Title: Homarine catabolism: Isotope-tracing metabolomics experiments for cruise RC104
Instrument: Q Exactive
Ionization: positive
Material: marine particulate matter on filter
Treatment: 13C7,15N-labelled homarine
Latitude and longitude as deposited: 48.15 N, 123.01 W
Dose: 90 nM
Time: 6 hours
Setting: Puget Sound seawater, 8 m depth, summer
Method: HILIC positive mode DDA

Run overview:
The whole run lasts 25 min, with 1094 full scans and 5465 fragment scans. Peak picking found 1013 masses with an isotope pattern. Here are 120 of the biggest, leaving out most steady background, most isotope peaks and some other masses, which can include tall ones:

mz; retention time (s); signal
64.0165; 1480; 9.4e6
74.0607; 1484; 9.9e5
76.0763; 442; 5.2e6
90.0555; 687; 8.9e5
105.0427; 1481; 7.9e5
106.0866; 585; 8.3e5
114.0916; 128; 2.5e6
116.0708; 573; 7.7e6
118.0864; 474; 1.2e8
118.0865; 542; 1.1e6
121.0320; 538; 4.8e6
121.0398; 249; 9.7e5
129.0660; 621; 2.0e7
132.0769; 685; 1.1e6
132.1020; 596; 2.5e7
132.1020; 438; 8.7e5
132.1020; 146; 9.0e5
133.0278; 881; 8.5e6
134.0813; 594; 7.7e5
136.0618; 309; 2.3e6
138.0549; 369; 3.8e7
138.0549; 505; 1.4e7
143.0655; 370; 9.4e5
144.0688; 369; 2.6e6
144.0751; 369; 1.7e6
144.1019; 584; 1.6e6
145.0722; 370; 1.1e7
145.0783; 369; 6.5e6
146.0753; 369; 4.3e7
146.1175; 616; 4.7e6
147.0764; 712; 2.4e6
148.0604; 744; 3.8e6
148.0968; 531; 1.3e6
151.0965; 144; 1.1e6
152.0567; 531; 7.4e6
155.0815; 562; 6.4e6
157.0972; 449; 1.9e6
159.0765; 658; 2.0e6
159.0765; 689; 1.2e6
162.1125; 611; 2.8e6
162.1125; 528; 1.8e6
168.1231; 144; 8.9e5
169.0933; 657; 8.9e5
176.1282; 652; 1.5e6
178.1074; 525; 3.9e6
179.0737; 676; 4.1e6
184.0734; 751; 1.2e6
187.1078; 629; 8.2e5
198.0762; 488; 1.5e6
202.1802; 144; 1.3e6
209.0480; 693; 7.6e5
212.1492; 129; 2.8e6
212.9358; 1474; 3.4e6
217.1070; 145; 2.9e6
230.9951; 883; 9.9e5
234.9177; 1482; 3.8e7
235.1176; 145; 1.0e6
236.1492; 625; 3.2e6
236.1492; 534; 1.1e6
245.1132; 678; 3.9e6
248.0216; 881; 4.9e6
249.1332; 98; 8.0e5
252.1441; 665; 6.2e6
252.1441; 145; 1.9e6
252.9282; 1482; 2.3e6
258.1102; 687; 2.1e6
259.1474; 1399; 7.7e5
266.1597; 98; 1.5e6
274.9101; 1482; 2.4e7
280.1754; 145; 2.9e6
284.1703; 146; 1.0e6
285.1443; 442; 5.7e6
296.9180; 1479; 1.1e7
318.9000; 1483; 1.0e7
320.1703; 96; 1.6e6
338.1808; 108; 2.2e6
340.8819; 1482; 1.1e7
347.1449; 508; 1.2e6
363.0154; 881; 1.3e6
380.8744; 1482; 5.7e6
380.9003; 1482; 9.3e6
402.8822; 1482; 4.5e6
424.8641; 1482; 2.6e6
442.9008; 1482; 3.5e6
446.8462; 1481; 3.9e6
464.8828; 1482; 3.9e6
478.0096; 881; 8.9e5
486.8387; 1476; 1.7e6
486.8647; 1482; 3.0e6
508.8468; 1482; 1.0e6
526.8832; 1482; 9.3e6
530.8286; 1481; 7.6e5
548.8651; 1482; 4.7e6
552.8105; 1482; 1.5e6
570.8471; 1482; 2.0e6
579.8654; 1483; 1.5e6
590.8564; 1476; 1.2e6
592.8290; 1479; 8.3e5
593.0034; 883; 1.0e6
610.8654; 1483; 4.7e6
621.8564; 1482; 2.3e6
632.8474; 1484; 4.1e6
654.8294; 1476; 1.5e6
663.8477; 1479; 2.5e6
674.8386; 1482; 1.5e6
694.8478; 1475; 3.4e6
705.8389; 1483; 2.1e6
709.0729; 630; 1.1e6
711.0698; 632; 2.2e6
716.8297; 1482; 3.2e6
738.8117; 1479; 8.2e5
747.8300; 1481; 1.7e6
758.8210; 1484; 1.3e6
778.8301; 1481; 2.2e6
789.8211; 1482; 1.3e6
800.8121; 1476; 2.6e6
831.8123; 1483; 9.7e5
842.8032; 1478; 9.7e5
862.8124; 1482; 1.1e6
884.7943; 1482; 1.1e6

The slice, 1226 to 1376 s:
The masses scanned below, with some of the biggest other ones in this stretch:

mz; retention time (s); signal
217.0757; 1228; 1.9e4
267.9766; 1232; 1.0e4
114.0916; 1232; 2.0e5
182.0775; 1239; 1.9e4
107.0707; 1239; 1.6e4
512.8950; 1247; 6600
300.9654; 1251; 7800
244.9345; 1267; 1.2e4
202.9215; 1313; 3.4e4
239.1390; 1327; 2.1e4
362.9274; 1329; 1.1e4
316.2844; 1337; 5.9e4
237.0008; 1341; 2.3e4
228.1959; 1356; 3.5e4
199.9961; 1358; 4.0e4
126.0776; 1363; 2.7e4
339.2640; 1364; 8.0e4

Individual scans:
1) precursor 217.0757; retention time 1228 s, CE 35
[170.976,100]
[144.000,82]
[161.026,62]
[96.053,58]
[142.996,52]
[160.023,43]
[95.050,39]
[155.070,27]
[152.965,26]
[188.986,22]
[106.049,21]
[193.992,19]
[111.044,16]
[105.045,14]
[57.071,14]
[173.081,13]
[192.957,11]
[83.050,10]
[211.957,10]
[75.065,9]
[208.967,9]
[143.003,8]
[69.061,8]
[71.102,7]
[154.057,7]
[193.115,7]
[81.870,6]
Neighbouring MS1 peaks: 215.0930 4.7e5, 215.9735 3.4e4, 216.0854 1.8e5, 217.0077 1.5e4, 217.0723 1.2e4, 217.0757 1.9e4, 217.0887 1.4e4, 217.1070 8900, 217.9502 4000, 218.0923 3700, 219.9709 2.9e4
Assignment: By mass alone: 155.070 C8H11O3+, 111.044 C6H7O2+, 95.050 C6H7O+, 83.050 C5H7O+. The spectrum may be mixed.

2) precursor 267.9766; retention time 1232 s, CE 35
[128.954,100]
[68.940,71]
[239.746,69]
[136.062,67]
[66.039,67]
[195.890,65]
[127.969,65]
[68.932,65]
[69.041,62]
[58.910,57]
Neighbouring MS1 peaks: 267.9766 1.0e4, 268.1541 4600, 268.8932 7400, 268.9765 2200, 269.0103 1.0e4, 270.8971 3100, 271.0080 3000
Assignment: Reads as inorganic or metal-containing ion.

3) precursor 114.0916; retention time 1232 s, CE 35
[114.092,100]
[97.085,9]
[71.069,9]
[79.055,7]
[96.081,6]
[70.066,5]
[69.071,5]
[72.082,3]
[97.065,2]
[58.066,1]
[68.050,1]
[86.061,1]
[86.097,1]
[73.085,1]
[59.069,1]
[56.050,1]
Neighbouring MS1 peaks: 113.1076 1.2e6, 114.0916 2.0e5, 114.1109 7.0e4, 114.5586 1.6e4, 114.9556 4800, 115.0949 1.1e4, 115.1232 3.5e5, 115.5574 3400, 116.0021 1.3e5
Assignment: C6H12NO+; most likely C6H11NO as [M+H]+. No structure assigned.
Possible structures (probability): Caprolactam, OC1=NCCCCC1 as [M+H]+, p=11% | 3-iminohexan-2-one, CCCC(=N)C(C)=O as [M+H]+, p=11% | Aminocaproic acid, NCCCCCC(=O)O as [M+H-H2O]+, p=9% | Leucine, CC(C)CC(N)C(=O)O as [M+H-H2O]+, p=3% | none of these, p=66%
Fragment ions: 56.050 = C3H6N+ | 58.066 = C3H8N+ | 68.050 = C4H6N+ | 69.071 = C5H9+ | 70.066 = C4H8N+ | 72.082 = C4H10N+ | 79.055 = C6H7+ | 86.061 = C4H8NO+ | 86.097 = C5H12N+ | 96.081 = C6H10N+ | 97.065 = C6H9O+ | 114.092 = C6H12NO+ (precursor)

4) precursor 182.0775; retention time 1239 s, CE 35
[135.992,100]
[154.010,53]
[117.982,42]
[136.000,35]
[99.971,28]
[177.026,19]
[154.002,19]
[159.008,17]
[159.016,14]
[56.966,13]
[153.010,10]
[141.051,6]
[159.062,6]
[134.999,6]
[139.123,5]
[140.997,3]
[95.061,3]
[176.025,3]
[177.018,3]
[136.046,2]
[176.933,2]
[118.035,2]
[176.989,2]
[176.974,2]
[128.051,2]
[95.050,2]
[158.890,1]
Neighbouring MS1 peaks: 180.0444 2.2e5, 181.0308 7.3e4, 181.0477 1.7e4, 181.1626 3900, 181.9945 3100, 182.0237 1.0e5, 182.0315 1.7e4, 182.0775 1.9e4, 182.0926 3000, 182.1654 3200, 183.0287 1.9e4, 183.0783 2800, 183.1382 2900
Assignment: Likely magnesium adduct ion: MgC6H12N3O2+. The spectrum may be mixed.

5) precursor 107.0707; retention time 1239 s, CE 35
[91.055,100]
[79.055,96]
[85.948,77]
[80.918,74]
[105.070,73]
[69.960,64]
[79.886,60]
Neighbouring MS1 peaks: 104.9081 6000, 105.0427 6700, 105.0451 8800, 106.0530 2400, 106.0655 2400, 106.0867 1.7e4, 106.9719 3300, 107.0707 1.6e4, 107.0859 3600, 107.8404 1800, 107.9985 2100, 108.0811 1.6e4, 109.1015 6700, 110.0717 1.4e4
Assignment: Best ion formula, uncertain: C4H11O3+. The call may need more than this one scan. Some main peaks are unassigned, so the spectrum may be mixed.

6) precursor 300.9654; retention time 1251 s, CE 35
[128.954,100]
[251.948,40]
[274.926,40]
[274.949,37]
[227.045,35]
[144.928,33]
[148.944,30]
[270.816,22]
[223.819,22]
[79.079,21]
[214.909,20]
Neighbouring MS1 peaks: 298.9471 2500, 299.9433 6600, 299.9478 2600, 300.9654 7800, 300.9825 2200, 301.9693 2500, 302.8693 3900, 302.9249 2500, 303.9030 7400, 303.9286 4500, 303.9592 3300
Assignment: Reads as inorganic or metal-containing ion.

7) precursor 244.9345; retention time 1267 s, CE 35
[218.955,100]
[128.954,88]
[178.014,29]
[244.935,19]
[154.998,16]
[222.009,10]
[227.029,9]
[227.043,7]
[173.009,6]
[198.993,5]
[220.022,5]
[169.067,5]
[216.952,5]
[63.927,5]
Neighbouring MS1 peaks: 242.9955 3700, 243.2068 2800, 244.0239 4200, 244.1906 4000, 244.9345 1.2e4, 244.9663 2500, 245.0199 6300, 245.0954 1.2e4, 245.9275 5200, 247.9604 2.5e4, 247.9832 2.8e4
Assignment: Reads as inorganic or metal-containing ion. The spectrum may be mixed.

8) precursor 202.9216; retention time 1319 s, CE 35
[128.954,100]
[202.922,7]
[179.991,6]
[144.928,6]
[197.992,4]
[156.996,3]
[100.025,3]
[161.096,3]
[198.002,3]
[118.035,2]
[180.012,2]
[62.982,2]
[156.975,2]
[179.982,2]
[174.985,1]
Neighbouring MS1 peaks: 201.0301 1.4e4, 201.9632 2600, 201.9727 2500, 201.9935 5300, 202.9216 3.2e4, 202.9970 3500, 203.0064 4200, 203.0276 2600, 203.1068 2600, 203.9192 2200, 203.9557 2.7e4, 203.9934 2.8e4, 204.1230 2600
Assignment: Reads as inorganic or metal-containing ion.

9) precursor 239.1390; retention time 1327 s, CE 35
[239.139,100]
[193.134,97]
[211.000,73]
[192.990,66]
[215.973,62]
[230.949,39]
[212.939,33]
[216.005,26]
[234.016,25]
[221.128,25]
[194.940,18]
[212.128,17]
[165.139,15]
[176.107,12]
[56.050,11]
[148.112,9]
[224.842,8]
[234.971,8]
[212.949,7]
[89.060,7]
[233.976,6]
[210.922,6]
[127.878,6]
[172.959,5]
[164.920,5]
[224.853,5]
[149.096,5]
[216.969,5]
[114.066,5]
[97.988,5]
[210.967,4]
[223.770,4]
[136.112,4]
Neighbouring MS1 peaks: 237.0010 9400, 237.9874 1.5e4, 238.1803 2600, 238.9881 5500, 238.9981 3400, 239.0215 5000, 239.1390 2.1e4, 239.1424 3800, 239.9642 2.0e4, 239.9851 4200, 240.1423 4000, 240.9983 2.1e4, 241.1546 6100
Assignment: The ion is C12H19N2O3+. A better scan would help confirm this. Some main peaks are unassigned, so the spectrum may be mixed.

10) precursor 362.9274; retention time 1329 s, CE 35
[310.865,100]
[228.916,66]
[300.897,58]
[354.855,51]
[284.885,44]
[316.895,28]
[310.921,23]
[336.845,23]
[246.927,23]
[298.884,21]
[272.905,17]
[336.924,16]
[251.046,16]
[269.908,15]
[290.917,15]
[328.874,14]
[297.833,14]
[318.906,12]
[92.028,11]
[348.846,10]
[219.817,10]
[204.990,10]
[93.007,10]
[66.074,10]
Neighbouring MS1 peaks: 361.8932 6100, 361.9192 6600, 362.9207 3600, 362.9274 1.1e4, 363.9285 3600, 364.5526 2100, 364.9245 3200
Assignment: Reads as salt cluster ion.

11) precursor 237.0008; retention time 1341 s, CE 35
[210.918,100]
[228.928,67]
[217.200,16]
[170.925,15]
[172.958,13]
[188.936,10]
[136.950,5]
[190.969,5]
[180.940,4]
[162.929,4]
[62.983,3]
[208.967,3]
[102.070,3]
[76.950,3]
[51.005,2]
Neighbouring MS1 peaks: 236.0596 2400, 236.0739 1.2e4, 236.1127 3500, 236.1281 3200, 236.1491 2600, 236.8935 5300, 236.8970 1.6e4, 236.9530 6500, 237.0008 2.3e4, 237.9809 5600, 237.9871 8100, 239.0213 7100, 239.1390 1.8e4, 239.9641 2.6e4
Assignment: Reads as inorganic or metal-containing ion. The spectrum may be mixed.

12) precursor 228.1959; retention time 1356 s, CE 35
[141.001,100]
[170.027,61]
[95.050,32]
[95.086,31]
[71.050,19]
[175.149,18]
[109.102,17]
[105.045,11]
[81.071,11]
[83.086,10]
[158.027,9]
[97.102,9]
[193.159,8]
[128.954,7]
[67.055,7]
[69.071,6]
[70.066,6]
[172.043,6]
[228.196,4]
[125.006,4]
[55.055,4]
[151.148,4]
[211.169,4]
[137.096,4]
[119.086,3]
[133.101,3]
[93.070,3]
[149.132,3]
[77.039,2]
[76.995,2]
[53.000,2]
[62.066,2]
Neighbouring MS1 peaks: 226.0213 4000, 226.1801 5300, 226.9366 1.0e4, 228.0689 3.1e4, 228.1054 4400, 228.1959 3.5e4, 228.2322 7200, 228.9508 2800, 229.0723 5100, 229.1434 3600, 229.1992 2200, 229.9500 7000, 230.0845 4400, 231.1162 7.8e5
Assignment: The ion is C13H26NO2+. Some main peaks are unassigned, so the spectrum may be mixed. The spectrum may be mixed.

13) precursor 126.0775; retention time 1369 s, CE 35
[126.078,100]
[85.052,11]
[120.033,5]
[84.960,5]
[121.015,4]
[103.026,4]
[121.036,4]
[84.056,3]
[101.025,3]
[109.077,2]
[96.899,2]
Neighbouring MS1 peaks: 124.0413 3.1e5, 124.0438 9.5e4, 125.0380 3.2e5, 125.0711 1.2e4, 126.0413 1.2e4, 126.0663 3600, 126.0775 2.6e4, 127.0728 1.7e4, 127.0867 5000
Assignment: The ion is C4H8N5+.

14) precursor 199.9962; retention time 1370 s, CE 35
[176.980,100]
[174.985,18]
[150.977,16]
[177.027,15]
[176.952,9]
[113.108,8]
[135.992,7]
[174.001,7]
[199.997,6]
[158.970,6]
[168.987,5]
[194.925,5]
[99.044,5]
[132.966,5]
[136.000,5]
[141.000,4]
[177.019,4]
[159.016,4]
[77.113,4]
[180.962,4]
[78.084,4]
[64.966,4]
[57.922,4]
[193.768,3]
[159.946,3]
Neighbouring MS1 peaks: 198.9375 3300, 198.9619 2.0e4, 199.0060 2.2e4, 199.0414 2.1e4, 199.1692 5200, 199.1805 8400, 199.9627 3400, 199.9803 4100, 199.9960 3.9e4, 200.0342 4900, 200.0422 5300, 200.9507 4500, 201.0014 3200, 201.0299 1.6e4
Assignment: Reads as inorganic or metal-containing ion.

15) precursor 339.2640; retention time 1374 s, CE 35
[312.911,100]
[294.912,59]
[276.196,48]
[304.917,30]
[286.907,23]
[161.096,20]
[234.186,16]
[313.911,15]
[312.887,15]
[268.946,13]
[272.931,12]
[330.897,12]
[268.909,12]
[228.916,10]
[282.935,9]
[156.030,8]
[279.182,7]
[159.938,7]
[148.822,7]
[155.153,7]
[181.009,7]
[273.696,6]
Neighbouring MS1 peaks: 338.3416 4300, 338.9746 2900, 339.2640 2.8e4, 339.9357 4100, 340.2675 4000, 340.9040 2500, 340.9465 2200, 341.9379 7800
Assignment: No confident match or formula.

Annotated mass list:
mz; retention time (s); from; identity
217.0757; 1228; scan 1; unassigned
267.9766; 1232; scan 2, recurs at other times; probably an inorganic or metal-containing ion (perhaps background, or a peak's tail)
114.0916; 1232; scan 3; probably C6H11NO [M+H]+
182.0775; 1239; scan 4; probably a magnesium adduct ion
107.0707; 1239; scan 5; tentatively C4H11O3+ (the spectrum may be mixed)
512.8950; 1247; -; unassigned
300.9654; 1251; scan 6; probably an inorganic or metal-containing ion
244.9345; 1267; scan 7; probably an inorganic or metal-containing ion
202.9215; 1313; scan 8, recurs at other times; probably an inorganic or metal-containing ion (perhaps background, or a peak's tail)
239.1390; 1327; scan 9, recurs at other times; probably C12H19N2O3+ (the spectrum may be mixed) (perhaps background, or a peak's tail)
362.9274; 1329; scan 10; probably a salt cluster ion
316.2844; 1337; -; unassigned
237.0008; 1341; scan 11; probably an inorganic or metal-containing ion
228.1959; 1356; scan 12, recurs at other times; probably C13H26NO2+ (the spectrum may be mixed) (perhaps background, or a peak's tail)
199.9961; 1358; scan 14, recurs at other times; probably an inorganic or metal-containing ion (perhaps background, or a peak's tail)
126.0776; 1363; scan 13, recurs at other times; probably C4H8N5+ (perhaps background, or a peak's tail)
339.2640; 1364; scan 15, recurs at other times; unassigned (perhaps background, or a peak's tail)